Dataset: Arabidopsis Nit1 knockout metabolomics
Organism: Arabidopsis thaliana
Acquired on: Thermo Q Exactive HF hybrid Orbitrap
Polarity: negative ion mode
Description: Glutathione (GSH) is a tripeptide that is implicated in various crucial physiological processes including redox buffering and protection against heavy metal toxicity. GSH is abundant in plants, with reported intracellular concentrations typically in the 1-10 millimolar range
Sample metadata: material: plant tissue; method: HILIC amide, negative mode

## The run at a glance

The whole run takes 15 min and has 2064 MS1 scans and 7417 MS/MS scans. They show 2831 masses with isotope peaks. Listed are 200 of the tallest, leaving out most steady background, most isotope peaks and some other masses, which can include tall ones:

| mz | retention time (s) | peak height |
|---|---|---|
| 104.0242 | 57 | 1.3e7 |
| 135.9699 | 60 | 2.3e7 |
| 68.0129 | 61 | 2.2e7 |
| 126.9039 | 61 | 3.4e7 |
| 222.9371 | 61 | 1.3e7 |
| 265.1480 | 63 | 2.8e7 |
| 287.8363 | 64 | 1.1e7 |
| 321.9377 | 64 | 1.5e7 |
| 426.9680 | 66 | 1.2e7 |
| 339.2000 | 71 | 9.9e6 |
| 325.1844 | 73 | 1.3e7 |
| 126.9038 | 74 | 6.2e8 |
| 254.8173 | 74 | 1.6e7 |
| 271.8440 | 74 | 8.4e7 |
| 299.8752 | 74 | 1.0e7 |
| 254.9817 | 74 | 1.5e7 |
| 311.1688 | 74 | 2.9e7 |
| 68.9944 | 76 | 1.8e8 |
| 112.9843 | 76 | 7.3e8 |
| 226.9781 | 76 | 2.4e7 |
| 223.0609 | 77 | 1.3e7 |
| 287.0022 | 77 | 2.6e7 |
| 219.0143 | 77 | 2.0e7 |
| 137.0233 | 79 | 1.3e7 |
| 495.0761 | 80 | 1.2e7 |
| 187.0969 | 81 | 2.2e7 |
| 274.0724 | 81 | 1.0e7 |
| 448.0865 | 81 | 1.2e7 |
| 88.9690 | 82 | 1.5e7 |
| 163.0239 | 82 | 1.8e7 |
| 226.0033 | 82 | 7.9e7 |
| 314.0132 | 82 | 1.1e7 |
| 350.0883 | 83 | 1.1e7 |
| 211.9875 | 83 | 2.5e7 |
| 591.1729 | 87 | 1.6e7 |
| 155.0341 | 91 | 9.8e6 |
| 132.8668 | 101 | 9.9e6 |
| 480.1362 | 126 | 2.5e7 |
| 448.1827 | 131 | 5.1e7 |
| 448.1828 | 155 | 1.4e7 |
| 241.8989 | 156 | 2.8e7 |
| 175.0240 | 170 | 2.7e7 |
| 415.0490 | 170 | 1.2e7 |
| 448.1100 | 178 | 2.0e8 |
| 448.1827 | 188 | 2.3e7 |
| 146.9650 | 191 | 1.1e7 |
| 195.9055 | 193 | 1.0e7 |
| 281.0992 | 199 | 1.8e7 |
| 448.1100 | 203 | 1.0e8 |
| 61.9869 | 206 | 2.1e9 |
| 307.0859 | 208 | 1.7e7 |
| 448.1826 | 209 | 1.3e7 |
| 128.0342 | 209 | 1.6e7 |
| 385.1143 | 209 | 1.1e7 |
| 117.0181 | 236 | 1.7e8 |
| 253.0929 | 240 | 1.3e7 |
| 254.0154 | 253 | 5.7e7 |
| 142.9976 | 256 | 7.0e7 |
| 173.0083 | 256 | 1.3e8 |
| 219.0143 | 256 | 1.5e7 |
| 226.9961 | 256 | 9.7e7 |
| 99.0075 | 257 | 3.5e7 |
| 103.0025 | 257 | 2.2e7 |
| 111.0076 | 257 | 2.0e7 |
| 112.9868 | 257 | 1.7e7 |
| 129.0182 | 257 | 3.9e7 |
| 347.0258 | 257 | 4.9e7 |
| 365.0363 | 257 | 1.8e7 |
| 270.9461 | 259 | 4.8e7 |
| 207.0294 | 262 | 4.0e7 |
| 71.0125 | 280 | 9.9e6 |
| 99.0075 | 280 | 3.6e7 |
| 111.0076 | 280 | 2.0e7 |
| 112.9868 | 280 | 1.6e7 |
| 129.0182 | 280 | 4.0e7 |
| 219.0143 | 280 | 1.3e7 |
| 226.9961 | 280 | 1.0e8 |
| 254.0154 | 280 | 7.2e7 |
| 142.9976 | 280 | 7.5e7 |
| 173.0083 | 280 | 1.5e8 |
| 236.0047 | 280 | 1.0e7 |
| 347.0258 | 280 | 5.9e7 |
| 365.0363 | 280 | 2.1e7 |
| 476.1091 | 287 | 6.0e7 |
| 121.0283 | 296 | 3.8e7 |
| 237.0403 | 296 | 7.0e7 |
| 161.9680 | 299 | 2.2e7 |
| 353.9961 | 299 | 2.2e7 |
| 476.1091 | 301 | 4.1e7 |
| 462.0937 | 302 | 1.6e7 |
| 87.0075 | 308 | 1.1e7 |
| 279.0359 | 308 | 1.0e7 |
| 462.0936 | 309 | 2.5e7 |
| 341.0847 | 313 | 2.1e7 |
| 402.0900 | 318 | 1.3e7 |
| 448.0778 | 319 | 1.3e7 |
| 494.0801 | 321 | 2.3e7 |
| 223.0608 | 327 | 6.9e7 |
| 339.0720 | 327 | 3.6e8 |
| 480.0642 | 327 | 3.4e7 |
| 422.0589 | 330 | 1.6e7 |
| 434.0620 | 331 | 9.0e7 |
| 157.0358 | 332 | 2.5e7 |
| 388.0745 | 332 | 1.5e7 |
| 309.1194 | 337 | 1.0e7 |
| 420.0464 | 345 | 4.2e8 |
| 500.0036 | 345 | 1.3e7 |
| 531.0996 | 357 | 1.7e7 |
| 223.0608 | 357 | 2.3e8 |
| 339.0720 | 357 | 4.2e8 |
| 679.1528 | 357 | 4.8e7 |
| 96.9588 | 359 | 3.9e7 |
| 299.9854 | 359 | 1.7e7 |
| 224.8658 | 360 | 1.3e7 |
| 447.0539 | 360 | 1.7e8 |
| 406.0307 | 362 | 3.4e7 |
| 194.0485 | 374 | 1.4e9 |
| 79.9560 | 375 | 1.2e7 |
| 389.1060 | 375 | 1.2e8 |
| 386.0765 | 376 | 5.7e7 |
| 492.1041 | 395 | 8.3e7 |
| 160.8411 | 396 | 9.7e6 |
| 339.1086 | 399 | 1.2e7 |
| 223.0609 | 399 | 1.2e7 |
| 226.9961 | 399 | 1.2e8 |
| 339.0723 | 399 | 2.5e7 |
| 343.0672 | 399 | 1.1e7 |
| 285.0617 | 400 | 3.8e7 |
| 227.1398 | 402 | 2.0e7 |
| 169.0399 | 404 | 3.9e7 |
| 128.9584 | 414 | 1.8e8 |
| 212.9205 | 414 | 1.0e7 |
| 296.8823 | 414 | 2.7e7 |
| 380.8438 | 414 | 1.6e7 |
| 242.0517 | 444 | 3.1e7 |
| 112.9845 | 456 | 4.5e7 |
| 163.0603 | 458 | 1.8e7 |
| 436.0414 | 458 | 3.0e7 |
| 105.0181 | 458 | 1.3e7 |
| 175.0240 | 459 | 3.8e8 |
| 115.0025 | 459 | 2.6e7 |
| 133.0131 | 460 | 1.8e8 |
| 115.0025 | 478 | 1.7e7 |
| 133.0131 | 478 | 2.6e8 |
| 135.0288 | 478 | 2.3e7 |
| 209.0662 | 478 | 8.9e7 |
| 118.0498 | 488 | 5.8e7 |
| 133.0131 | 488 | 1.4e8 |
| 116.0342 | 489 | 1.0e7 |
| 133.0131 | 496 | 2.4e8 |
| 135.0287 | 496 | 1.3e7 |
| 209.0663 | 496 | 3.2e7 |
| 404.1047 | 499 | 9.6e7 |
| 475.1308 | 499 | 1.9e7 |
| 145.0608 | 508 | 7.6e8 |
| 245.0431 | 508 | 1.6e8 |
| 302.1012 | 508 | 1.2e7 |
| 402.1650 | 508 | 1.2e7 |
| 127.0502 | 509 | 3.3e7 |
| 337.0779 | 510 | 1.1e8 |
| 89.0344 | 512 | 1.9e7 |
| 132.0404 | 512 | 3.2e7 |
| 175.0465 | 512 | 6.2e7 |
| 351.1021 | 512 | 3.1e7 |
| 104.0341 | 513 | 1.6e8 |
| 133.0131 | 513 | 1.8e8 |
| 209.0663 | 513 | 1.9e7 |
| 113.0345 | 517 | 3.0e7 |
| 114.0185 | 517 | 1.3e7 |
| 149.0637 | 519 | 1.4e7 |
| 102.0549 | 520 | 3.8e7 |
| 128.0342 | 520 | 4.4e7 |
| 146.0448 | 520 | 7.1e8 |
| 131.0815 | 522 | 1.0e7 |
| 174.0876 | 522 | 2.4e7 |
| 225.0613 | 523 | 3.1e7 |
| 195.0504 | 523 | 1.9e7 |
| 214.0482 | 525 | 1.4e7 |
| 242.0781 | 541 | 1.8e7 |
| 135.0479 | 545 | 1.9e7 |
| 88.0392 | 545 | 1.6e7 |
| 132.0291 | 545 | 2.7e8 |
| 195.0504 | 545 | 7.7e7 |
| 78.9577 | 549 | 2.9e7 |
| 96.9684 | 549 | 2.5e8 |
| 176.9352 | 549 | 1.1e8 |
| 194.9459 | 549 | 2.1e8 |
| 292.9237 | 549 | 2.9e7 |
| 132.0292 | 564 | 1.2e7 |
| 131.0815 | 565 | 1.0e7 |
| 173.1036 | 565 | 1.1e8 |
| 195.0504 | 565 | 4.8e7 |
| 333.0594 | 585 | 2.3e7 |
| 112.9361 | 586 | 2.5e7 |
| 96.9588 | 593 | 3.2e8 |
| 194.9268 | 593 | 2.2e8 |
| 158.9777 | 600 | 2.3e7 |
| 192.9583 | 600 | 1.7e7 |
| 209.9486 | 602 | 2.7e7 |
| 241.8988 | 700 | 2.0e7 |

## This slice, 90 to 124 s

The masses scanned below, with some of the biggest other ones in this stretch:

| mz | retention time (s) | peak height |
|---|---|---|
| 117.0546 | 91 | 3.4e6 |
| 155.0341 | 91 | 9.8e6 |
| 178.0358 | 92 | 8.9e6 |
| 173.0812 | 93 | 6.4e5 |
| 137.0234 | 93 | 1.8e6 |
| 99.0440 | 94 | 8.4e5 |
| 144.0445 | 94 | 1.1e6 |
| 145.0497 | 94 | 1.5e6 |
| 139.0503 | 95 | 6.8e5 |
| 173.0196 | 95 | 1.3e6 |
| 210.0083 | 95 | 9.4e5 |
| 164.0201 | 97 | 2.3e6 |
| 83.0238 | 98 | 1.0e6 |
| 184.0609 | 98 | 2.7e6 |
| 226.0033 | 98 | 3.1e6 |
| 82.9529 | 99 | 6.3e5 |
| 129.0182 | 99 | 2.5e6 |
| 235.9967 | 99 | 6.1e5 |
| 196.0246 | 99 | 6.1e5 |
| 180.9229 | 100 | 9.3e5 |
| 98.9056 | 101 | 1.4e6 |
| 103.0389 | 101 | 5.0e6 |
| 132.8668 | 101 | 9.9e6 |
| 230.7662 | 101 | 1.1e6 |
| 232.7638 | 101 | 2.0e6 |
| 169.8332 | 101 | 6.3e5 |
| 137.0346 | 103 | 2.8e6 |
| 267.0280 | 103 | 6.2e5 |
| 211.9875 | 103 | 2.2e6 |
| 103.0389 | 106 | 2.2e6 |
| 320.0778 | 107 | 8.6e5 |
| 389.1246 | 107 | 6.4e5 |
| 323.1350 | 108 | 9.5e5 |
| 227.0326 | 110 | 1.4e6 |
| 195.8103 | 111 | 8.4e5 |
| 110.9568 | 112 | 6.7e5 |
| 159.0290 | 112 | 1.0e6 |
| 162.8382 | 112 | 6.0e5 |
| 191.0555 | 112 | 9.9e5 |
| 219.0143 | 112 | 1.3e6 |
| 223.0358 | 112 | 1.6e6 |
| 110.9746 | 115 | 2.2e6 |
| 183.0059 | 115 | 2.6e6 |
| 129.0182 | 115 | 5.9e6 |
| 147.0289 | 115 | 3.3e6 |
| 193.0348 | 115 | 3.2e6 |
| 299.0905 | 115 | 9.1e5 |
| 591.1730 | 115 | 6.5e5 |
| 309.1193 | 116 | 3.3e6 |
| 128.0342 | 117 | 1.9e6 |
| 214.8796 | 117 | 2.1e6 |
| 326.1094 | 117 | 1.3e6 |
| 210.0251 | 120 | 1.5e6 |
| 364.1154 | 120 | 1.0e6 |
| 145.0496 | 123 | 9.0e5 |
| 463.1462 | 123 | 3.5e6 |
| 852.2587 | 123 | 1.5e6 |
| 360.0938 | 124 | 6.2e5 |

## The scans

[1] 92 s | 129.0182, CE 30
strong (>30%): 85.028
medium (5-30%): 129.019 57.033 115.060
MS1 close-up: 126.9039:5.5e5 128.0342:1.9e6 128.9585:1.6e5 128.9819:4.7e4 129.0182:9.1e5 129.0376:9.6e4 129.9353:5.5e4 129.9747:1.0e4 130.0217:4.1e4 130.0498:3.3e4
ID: Composition C5H5O4-; not identified further. This scan alone may not settle the call. Confidence 0.95.
Peak formulas, by exact mass:
129.019 = C5H5O4- precursor
85.028 = C4H5O2- (loss of CO2)
57.033 = C3H5O- (loss of C2O3)

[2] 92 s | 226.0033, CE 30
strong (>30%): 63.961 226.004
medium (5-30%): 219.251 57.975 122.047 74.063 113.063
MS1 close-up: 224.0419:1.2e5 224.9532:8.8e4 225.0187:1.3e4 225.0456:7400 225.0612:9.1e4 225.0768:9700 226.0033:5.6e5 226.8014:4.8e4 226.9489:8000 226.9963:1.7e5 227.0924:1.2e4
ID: Reads as inorganic or metal-containing ion. This scan alone may not settle the call. Confidence 0.78.

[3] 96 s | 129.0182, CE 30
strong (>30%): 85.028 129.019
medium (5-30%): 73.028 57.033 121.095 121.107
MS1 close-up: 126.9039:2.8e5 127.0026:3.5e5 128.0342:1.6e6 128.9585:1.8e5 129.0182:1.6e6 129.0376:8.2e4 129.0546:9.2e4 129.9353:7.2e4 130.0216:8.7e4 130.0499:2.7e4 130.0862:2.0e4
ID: Composition C5H5O4-; not identified further. This scan alone may not settle the call. Confidence 0.95.
Peak formulas, by exact mass:
129.019 = C5H5O4- precursor
85.028 = C4H5O2- (loss of CO2)
73.028 = C3H5O2- (loss of C2O2)
57.033 = C3H5O- (loss of C2O3)

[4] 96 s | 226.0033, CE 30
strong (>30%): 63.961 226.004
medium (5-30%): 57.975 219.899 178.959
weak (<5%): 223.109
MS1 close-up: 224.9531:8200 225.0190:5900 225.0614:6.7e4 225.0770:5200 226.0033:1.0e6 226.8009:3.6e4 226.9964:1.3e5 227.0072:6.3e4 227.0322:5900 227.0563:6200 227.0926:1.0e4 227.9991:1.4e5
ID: Reads as inorganic or metal-containing ion. Confidence 0.65.

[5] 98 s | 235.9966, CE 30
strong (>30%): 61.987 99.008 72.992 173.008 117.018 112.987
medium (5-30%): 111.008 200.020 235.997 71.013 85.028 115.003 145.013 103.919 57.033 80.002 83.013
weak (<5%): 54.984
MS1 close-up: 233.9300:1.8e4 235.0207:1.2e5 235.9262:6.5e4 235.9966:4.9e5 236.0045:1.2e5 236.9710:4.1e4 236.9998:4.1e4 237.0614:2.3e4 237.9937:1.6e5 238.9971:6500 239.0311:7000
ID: Best ion formula, uncertain: C7H7ClNO6-. Confidence 0.66.
Peak formulas, by exact mass:
235.997 = C7H7ClNO6- precursor
173.008 = C6H5O6- (loss of CH2ClN)
145.013 = C5H5O5- (loss of C2H2ClNO)
117.018 = C4H5O4-
115.003 = C4H3O4-
112.987 = C4HO4-
111.008 = C5H3O3-
99.008 = C4H3O3-
85.028 = C4H5O2-
83.013 = C4H3O2-
72.992 = C2HO3-
71.013 = C3H3O2-
57.033 = C3H5O-

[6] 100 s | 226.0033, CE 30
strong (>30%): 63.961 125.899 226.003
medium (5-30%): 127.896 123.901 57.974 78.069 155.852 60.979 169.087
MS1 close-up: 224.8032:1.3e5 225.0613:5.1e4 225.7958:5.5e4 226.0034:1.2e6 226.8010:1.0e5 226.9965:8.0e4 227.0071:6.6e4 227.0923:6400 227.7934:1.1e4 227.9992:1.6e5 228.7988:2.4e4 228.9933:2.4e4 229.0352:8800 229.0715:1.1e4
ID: Reads as inorganic or metal-containing ion. Confidence 0.80.

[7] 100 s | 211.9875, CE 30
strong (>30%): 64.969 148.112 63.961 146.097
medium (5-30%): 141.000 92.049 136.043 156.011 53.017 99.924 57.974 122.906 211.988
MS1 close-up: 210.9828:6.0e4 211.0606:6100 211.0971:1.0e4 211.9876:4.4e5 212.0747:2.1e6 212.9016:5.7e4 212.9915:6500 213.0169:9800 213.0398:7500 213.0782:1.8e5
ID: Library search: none. No formula scored well. The spectrum may be mixed.

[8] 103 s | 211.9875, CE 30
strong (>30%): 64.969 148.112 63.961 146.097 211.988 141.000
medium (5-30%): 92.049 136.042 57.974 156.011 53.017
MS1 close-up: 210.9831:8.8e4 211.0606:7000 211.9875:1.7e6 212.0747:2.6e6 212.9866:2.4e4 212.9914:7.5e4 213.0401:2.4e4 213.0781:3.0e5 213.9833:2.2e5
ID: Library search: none. No formula scored well. The spectrum may be mixed.

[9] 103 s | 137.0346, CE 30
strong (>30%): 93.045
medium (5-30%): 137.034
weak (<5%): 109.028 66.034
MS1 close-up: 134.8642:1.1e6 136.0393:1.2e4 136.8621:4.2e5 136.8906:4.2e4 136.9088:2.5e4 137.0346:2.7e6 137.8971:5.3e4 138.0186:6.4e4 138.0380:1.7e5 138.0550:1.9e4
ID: Best ion formula, uncertain: C6H5N2O2-. Confidence 0.57.
Peak formulas, by exact mass:
137.034 = C6H5N2O2- precursor
93.045 = C5H5N2- (loss of CO2)
Structure candidates for C6H6N2O2 [M-H]-, most likely first:
0.26 2-aminonicotinic acid, Nc1ncccc1C(=O)O
0.74 not listed

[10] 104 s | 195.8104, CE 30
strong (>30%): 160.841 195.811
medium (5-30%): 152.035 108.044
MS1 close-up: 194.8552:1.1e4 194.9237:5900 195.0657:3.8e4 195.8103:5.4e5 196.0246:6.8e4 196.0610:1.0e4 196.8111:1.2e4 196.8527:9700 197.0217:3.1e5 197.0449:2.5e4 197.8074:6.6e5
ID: Reads as inorganic or metal-containing ion. Confidence 0.80.

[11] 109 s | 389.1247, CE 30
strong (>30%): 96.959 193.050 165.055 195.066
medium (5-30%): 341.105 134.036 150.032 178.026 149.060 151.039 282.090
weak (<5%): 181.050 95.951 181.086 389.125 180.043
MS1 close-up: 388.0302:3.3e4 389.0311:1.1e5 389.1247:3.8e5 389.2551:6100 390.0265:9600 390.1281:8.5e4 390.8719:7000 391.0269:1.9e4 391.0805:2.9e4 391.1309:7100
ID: Composition C20H21O8-; not identified further. Confidence 0.96.
Peak formulas, by exact mass:
389.125 = C20H21O8- precursor
195.066 = C10H11O4-
193.050 = C10H9O4-
181.050 = C9H9O4-
165.055 = C9H9O3-
151.039 = C8H7O3-
149.060 = C9H9O2-

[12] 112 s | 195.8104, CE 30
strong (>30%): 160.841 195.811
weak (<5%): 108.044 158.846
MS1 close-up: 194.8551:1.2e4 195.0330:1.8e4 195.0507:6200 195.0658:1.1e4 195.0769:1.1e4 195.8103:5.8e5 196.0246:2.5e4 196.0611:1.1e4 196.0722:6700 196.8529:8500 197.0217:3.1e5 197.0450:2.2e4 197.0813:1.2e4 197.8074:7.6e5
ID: Reads as inorganic or metal-containing ion. This scan alone may not settle the call. Confidence 0.78.

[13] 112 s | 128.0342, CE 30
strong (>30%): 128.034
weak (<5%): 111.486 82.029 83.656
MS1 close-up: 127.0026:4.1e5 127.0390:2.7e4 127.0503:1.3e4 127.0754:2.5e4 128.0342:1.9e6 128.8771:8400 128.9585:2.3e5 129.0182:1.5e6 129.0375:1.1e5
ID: Composition C5H6NO3-; not identified further. This scan alone may not settle the call.

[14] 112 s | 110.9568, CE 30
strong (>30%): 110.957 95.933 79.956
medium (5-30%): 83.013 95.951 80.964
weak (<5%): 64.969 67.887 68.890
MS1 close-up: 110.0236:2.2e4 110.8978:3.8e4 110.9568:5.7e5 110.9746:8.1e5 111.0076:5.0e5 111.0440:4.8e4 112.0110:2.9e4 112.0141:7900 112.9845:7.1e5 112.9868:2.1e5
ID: Reads as inorganic or metal-containing ion. This scan alone may not settle the call. Confidence 0.76. The spectrum may be mixed.

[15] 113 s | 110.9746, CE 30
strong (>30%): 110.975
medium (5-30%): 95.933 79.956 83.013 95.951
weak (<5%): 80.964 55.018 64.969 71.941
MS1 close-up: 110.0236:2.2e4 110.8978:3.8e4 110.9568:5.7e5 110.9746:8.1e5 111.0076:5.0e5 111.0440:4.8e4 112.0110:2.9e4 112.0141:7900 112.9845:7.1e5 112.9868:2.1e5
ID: Reads as inorganic or metal-containing ion. Confidence 0.80. The spectrum may be mixed.

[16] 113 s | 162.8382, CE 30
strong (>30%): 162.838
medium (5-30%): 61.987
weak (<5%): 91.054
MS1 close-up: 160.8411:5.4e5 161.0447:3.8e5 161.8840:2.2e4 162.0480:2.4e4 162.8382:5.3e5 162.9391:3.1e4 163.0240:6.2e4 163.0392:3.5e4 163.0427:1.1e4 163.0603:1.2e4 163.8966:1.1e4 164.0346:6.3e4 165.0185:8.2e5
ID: Reads as inorganic or metal-containing ion. This scan alone may not settle the call. Confidence 0.78.

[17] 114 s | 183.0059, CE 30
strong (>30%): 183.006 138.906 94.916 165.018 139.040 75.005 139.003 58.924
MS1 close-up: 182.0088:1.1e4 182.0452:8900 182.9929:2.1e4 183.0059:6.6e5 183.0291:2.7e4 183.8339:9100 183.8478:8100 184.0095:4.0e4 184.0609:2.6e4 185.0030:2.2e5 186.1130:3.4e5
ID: Best ion formula, uncertain: C5H8ClO5-. This ion alone may not settle the call. Much of the strong signal is not assigned to this ion.

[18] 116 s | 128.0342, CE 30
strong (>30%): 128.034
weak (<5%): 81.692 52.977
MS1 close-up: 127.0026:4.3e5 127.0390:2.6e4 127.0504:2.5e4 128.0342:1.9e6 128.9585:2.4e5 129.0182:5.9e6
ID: Composition C5H6NO3-; not identified further. This scan alone may not settle the call.

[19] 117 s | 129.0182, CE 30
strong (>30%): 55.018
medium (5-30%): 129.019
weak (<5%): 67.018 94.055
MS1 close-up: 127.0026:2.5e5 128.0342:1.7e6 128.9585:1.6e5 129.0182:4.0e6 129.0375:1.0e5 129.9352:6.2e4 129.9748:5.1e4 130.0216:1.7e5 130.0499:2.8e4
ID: Composition C5H5O4-; not identified further. This scan alone may not settle the call. Confidence 0.95.
Peak formulas, by exact mass:
129.019 = C5H5O4- precursor
55.018 = C3H3O- (loss of C2H2O3)

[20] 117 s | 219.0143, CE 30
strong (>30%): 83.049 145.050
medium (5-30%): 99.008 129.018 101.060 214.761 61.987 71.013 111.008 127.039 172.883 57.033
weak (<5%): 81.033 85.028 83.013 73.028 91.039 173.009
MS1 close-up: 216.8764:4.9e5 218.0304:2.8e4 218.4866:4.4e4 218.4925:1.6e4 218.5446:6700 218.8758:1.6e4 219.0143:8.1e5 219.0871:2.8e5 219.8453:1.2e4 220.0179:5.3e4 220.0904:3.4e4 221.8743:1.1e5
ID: Best ion formula, uncertain: C7H7O8-. Confidence 0.62.
Peak formulas, by exact mass:
129.018 = C5H5O4- (loss of C2H2O4)
111.008 = C5H3O3-
99.008 = C4H3O3-
85.028 = C4H5O2-
71.013 = C3H3O2-
57.033 = C3H5O-

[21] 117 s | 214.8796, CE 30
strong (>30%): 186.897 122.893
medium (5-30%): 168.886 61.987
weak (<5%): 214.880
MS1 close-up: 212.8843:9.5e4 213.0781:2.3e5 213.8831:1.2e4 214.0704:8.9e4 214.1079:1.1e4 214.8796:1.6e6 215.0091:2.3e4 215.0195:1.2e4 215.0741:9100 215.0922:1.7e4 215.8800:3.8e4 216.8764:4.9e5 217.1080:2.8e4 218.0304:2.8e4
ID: Reads as inorganic or metal-containing ion. Confidence 0.80.

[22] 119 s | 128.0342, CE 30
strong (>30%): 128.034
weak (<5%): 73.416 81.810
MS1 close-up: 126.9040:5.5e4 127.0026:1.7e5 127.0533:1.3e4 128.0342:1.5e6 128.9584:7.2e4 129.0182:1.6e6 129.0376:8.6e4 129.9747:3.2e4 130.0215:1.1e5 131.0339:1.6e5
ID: Composition C5H6NO3-; not identified further. This scan alone may not settle the call.

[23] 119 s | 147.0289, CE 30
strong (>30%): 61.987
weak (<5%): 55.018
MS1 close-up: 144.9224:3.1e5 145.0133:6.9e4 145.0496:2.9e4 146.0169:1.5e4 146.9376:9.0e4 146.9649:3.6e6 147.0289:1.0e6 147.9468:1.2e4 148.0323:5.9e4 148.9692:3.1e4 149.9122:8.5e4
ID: Best ion formula, uncertain: C5H7O5-. This ion alone may not settle the call. Much of the strong signal is not assigned to this ion. The spectrum may be mixed.

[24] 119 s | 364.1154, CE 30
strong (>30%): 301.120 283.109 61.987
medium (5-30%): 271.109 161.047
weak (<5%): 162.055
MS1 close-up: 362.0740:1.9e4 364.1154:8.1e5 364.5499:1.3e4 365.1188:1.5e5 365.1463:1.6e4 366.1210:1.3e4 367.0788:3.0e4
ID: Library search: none. Ranked ion formulas (unconfirmed): C14H23NO8P- 0.41.

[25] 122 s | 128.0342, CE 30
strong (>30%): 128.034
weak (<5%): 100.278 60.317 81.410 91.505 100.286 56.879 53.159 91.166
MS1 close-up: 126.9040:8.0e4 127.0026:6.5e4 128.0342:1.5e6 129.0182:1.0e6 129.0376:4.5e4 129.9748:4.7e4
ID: Best ion formula, uncertain: C5H6NO3-. This scan alone may not settle the call.

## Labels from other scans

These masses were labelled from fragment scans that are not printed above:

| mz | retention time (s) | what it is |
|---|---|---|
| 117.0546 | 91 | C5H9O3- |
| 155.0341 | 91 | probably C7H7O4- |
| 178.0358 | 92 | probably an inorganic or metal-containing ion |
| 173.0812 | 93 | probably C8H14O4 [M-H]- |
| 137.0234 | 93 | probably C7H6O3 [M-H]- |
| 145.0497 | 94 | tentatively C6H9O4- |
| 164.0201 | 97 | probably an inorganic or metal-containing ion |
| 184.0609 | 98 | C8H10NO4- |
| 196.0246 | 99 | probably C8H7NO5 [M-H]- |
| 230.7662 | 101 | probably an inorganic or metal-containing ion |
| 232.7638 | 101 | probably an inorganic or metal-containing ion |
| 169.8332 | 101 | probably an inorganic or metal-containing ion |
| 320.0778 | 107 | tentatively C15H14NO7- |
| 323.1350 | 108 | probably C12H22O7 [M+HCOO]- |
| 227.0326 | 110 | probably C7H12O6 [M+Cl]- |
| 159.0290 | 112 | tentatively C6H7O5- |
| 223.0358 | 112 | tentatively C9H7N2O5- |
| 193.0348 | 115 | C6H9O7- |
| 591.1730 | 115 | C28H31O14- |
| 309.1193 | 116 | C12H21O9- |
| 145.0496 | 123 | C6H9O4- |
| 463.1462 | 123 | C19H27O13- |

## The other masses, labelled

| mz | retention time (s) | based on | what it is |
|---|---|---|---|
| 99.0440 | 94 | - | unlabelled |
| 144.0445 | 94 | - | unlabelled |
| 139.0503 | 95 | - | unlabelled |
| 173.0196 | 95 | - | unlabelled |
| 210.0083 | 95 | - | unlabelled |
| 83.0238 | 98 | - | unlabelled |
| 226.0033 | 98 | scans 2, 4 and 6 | probably an inorganic or metal-containing ion |
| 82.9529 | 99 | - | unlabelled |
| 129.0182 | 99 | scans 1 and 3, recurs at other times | probably C5H5O4- (perhaps background, or a peak's tail) |
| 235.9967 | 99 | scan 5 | tentatively C7H7ClNO6- |
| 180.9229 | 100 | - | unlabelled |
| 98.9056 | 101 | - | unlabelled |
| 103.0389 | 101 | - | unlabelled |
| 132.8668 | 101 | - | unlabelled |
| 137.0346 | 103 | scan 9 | tentatively C6H5N2O2- |
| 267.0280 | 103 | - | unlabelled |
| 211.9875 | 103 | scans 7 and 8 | unlabelled |
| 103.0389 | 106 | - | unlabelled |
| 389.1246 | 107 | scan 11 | C20H21O8- |
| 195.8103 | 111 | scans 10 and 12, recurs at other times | probably an inorganic or metal-containing ion (perhaps background, or a peak's tail) |
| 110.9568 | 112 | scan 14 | probably an inorganic or metal-containing ion |
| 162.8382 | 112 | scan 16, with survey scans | probably an isotope peak of 160.8411 |
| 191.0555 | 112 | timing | probably [M-H]- of the molecule that gives 227.0326 (C7H12O6) |
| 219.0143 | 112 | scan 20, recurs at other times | tentatively C7H7O8- (perhaps background, or a peak's tail) |
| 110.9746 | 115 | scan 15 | probably an inorganic or metal-containing ion |
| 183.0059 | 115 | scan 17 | tentatively C5H8ClO5- (the spectrum may be mixed) |
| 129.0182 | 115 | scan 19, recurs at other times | probably C5H5O4- (perhaps background, or a peak's tail) |
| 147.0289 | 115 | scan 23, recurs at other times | tentatively C5H7O5- (the spectrum may be mixed) (perhaps background, or a peak's tail) |
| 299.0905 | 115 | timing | probably [M+Cl]- of the molecule that gives 309.1193 (C11H20O7) |
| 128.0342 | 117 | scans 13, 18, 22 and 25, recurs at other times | probably C5H6NO3- (perhaps background, or a peak's tail) |
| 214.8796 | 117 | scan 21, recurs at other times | probably an inorganic or metal-containing ion (perhaps background, or a peak's tail) |
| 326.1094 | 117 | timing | probably [M+NO3]- of the molecule that gives 309.1193 (C11H20O7) |
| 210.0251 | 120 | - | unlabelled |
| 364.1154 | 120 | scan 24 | unlabelled |
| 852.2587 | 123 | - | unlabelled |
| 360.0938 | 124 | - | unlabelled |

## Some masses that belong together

- At 110 s, 2 masses probably come from one molecule, C7H12O6: 227.0326 [M+Cl]- and 191.0555 [M-H]-.
- At 116 s, 3 masses probably come from one molecule, C11H20O7: 309.1193 [M+HCOO]-, 299.0905 [M+Cl]- and 326.1094 [M+NO3]-.